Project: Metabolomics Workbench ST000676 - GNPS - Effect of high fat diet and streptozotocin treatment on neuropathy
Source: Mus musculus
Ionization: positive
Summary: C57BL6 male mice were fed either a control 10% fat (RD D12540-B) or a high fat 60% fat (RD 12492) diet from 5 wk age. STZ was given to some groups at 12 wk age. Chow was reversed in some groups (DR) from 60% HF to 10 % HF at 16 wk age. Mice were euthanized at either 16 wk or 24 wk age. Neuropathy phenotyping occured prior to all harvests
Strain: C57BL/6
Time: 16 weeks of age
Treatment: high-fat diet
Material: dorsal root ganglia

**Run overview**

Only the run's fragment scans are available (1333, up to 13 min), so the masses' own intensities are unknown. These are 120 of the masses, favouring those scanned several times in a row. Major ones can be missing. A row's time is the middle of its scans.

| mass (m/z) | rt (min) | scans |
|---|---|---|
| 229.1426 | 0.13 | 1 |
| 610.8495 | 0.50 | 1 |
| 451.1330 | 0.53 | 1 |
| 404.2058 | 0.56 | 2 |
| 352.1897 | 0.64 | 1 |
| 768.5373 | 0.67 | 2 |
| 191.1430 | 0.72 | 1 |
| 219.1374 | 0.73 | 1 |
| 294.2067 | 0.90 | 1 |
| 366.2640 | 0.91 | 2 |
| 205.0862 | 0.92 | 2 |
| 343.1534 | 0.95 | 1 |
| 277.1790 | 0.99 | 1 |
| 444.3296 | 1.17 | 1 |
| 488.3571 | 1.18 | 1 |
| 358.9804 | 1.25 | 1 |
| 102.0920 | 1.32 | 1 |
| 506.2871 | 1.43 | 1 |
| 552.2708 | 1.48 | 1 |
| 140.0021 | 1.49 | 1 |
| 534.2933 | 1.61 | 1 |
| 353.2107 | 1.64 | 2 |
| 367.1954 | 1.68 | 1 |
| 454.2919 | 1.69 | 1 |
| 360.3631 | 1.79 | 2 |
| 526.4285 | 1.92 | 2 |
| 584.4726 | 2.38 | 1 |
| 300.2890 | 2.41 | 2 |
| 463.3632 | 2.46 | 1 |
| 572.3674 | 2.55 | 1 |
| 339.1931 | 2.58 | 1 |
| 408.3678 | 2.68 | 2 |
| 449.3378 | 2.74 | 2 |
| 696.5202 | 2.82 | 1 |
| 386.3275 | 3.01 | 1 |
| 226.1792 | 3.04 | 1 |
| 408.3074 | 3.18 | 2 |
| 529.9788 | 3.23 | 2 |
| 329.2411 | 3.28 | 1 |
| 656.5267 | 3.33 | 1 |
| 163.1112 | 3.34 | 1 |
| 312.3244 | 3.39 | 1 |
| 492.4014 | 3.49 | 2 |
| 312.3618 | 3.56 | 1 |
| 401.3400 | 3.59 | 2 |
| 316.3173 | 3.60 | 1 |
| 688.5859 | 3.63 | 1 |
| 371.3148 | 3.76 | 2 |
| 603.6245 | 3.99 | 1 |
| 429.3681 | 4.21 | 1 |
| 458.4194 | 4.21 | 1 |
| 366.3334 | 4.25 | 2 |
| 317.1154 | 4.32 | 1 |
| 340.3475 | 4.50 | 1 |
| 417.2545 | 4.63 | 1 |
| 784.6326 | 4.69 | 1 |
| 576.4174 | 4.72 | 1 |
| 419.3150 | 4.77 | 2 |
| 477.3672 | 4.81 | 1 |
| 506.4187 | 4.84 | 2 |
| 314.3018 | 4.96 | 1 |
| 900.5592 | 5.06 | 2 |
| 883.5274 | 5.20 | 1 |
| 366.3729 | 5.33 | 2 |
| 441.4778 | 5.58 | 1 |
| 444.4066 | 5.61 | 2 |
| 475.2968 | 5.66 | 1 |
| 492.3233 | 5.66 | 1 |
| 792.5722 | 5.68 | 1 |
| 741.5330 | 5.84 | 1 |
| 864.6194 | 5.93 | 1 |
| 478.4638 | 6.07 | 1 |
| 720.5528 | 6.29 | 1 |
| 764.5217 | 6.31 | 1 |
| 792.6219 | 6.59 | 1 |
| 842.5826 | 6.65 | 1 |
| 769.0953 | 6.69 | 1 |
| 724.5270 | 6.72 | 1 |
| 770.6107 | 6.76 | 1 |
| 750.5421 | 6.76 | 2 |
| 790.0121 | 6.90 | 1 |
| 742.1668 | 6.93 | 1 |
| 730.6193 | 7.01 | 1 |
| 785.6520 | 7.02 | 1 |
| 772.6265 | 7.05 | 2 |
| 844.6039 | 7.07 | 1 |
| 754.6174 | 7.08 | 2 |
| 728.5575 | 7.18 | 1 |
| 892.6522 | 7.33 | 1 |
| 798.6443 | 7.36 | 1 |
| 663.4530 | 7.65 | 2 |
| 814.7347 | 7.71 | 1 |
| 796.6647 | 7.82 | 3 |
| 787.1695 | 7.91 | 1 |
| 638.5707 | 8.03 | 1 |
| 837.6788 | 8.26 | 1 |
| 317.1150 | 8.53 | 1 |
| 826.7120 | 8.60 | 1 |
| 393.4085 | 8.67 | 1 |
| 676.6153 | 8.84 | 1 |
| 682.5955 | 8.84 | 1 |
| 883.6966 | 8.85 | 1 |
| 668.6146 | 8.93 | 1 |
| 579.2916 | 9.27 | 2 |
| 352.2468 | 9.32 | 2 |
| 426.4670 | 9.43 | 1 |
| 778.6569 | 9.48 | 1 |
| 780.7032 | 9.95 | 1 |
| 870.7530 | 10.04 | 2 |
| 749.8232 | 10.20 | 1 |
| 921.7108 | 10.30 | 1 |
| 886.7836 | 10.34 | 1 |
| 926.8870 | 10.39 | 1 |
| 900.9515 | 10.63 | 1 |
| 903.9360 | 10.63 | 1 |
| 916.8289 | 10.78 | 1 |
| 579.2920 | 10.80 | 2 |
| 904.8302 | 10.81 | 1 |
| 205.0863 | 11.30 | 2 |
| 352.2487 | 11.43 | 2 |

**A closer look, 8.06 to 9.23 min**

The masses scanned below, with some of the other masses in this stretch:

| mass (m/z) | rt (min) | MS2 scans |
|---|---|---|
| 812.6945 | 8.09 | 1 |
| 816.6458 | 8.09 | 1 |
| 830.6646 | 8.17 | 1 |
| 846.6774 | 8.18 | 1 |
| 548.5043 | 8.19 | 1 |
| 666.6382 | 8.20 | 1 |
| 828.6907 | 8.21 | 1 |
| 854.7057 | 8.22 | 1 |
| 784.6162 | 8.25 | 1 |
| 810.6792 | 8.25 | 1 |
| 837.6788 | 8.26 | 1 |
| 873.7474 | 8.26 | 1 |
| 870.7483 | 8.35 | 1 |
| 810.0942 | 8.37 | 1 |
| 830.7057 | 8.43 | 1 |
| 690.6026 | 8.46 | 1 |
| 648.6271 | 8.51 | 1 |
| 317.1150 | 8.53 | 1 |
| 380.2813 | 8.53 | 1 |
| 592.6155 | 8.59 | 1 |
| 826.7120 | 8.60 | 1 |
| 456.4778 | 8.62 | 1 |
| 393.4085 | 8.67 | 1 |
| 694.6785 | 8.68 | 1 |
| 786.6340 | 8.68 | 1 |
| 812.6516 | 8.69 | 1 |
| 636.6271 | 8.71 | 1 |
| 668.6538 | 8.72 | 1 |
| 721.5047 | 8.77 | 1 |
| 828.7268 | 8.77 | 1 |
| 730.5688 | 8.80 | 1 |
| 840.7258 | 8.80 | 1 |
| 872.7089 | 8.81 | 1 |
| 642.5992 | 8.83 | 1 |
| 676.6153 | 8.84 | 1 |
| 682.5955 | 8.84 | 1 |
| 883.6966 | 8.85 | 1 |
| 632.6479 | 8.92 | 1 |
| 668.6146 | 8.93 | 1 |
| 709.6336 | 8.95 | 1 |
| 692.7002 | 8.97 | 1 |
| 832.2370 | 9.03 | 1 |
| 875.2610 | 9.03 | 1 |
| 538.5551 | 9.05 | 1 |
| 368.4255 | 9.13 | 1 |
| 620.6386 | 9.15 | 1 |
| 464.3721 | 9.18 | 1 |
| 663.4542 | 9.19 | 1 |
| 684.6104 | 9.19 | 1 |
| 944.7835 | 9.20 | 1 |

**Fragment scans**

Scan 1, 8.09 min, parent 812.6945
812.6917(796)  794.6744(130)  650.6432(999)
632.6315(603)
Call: Precursor loses C6H10O5 to 650.6432, C6H12O6 to 632.6315.

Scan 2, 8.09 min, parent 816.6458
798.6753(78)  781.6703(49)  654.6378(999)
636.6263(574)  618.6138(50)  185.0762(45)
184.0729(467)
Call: Ion C46H91NO8P+, likely [M+H]+ of C46H90NO8P; structure open. Likely class: Glycerophospholipids.
Peak assignments:
- m/z 654.6378 C41H84NO4+ (loss of C5H7O4P)
- m/z 636.6263 C41H82NO3+ (loss of C5H9O5P)
- m/z 184.0729 C5H15NO4P+

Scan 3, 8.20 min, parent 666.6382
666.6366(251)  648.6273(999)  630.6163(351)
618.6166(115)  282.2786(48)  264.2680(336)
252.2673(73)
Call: Level 3: C42H83NO4 | [M+H]+ | Cer 42:1;O3 or isomer. Compound class: ceramide.
Peak assignments:
- m/z 666.6366 precursor
- m/z 648.6273 C42H82NO3+ (loss of H2O)
- m/z 630.6163 C42H80NO2+ (loss of 2 H2O)
- m/z 618.6166 C41H80NO2+ (loss of CH4O2)
- m/z 282.2786 C18H36NO+
- m/z 264.2680 C18H34N+
- m/z 252.2673 C17H34N+

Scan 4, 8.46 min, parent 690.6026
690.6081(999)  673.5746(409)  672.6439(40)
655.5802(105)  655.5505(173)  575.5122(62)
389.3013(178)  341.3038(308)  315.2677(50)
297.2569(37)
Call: Ion C43H80NO5+, likely [M+NH4]+ of C43H76O5; structure open. Likely class: Glycerolipids.
Peak assignments:
- m/z 690.6081 precursor
- m/z 673.5746 C43H77O5+ (loss of NH3)
- m/z 341.3038 C21H41O3+
- m/z 315.2677 C22H35O+
- m/z 297.2569 C22H33+

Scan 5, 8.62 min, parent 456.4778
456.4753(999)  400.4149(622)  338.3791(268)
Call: Ion formula C29H62NO2+; adduct and structure open.
Peak assignments:
- m/z 456.4753 precursor
- m/z 400.4149 C25H54NO2+ (loss of C4H8)
- m/z 338.3791 C23H48N+ (loss of C6H14O2)

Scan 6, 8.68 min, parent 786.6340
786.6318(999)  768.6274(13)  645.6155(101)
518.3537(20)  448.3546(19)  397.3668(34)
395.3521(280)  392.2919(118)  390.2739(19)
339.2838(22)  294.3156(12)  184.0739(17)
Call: Ion formula C45H89NO7P+; adduct and structure open. Likely class: Glycerophospholipids.
Peak assignments:
- m/z 786.6318 precursor
- m/z 768.6274 C45H87NO6P+ (loss of H2O)
- m/z 645.6155 C43H81O3+ (loss of C2H8NO4P)
- m/z 448.3546 C24H51NO4P+
- m/z 397.3668 C25H49O3+
- m/z 395.3521 C25H47O3+
- m/z 392.2919 C20H43NO4P+
- m/z 294.3156 C20H40N+
- m/z 184.0739 C5H15NO4P+

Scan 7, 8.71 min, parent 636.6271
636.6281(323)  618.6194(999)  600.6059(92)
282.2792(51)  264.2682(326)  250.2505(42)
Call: [M+H]+ of Cer 18:1;O2/23:0, C41H81NO3 (rule-based lipid annotation).
Peak assignments:
- m/z 636.6281 precursor
- m/z 618.6194 C41H80NO2+ (loss of H2O)
- m/z 600.6059 C41H78NO+ (loss of 2 H2O)
- m/z 282.2792 C18H36NO+
- m/z 264.2682 C18H34N+

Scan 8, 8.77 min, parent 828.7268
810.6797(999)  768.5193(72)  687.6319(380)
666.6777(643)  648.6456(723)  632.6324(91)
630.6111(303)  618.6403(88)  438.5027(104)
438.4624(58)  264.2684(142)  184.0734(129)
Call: Ion formula C49H98NO8+; adduct and structure open. Likely class: Sphingolipids.
Peak assignments:
- m/z 666.6777 C43H88NO3+ (loss of C6H10O5)
- m/z 648.6456 C46H82N+
- m/z 632.6324 C42H82NO2+ (loss of C7H16O6)
- m/z 438.5027 C30H64N+
- m/z 264.2684 C18H34N+

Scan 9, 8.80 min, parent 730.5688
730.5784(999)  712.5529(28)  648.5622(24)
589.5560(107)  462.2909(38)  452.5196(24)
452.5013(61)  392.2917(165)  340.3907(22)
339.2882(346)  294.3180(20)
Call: Ion C41H81NO7P+, likely [M+H]+ of C41H80NO7P; structure open. Likely class: Glycerophospholipids.
Peak assignments:
- m/z 730.5784 precursor
- m/z 589.5560 C39H73O3+ (loss of C2H8NO4P)
- m/z 452.5196 C31H66N+
- m/z 392.2917 C20H43NO4P+
- m/z 339.2882 C21H39O3+

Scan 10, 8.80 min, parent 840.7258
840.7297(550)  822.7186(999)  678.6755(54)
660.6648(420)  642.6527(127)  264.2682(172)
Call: Ion C50H98NO8+, likely [M+H]+ of C50H97NO8; structure open. Likely class: Sphingolipids.
Peak assignments:
- m/z 840.7297 precursor
- m/z 822.7186 C50H96NO7+ (loss of H2O)
- m/z 678.6755 C44H88NO3+ (loss of C6H10O5)
- m/z 660.6648 C44H86NO2+ (loss of C6H12O6)
- m/z 642.6527 C44H84NO+ (loss of C6H14O7)
- m/z 264.2682 C18H34N+

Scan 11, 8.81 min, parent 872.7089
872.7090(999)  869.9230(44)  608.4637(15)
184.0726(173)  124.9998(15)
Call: [M+H]+ of PC 42:1, C50H98NO8P (rule-based lipid annotation). Only the total of carbons and double bonds is known.
Peak assignments:
- m/z 872.7090 precursor
- m/z 608.4637 C32H67NO7P+
- m/z 184.0726 C5H15NO4P+
- m/z 124.9998 C2H6O4P+

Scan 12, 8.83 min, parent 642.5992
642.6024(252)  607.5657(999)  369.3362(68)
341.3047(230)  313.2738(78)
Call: Level 3: DG 36:0 | C39H76O5 | [M+NH4]+.
Peak assignments:
- m/z 642.6024 precursor
- m/z 607.5657 C39H75O4+ (loss of H2O + NH3)
- m/z 369.3362 C23H45O3+
- m/z 341.3047 C21H41O3+
- m/z 313.2738 C19H37O3+

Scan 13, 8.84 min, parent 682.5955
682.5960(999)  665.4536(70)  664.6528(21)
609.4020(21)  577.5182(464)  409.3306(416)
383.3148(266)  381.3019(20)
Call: Ion C41H80NO6+, likely [M+NH4]+ of C41H76O6; structure open. Likely class: Glycerolipids.
Peak assignments:
- m/z 682.5960 precursor
- m/z 577.5182 C37H69O4+ (loss of C4H11NO2)
- m/z 409.3306 C25H45O4+
- m/z 383.3148 C23H43O4+
- m/z 381.3019 C23H41O4+

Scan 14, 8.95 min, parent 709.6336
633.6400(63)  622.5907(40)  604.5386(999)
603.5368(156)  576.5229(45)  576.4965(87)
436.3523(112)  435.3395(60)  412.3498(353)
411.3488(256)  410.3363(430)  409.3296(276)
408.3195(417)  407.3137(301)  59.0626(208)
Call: Tentative composition C44H85O6+. Another ion of the same compound would help confirm this.

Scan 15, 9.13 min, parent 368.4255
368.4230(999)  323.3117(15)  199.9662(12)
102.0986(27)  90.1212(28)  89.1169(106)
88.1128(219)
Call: Tentative composition C25H54N+.
Candidates for C25H54N [M]+, with the chance of each:
- 30% icosyl-dimethyl-propylazanium, CCCCCCCCCCCCCCCCCCCC[N+](C)(C)CCC
- 70% not listed
Peak assignments:
- m/z 368.4230 precursor
- m/z 88.1128 C5H14N+

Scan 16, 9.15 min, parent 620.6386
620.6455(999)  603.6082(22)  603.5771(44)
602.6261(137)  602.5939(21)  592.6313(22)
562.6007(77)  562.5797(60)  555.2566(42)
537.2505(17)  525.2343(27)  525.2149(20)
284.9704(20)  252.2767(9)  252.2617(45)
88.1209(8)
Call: Reads as inorganic or metal-containing ion.

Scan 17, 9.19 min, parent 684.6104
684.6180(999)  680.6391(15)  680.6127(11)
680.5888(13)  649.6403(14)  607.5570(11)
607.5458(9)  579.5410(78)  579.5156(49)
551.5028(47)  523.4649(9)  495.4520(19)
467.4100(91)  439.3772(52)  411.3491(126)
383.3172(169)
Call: Ion formula C41H82NO6+; adduct and structure open. Likely class: Glycerolipids.
Peak assignments:
- m/z 684.6180 precursor
- m/z 579.5410 C40H69NO+•
- m/z 551.5028 C35H67O4+ (loss of C6H15NO2)
- m/z 467.4100 C29H55O4+
- m/z 439.3772 C27H51O4+
- m/z 411.3491 C25H47O4+
- m/z 383.3172 C23H43O4+

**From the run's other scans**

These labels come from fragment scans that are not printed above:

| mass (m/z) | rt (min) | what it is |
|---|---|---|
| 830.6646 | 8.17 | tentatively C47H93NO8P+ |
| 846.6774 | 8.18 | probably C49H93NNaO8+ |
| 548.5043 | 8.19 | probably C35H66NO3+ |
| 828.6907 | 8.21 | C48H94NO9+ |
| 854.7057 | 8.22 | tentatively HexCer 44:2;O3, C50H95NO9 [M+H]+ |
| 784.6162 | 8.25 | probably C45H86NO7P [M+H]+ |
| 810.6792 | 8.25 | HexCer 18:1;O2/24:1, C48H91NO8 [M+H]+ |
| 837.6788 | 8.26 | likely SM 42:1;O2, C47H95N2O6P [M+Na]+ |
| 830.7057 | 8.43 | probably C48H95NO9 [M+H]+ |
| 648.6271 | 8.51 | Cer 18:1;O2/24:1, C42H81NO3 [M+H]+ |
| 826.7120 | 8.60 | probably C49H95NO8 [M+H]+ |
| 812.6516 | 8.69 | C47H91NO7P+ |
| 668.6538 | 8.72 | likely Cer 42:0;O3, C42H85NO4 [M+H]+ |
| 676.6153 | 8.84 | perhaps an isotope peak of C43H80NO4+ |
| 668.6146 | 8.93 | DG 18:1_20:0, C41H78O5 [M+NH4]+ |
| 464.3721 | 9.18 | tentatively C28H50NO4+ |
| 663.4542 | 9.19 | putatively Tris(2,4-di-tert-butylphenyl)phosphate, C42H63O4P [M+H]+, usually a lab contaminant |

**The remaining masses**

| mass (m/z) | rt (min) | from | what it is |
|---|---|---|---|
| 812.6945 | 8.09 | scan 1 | no label |
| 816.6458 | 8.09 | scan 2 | probably C46H90NO8P [M+H]+ |
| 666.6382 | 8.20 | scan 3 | tentatively Cer 42:1;O3 or an isomer, C42H83NO4 [M+H]+ |
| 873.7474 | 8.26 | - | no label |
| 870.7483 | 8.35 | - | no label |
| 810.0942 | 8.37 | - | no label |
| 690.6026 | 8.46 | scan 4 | probably C43H76O5 [M+NH4]+ |
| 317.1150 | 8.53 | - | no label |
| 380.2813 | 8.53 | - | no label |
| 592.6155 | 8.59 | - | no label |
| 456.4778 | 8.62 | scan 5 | C29H62NO2+ |
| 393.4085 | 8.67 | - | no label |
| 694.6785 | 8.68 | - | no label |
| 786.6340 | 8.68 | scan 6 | C45H89NO7P+ |
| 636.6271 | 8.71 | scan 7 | Cer 18:1;O2/23:0, C41H81NO3 [M+H]+ |
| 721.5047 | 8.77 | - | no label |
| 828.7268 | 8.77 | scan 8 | C49H98NO8+ |
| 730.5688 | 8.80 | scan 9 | probably C41H80NO7P [M+H]+ |
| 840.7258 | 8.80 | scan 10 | probably C50H97NO8 [M+H]+ |
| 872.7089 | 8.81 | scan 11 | PC 42:1, C50H98NO8P [M+H]+ |
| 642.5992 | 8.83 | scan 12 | DG 36:0, C39H76O5 [M+NH4]+ |
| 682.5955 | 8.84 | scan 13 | probably C41H76O6 [M+NH4]+ |
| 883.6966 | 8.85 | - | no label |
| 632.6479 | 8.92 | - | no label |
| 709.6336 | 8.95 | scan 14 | tentatively C44H85O6+ |
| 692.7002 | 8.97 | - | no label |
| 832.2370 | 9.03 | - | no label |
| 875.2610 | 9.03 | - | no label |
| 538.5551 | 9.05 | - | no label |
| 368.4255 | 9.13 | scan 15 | tentatively C25H54N+ |
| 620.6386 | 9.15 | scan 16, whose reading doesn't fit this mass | no label |
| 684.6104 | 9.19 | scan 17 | C41H82NO6+ |
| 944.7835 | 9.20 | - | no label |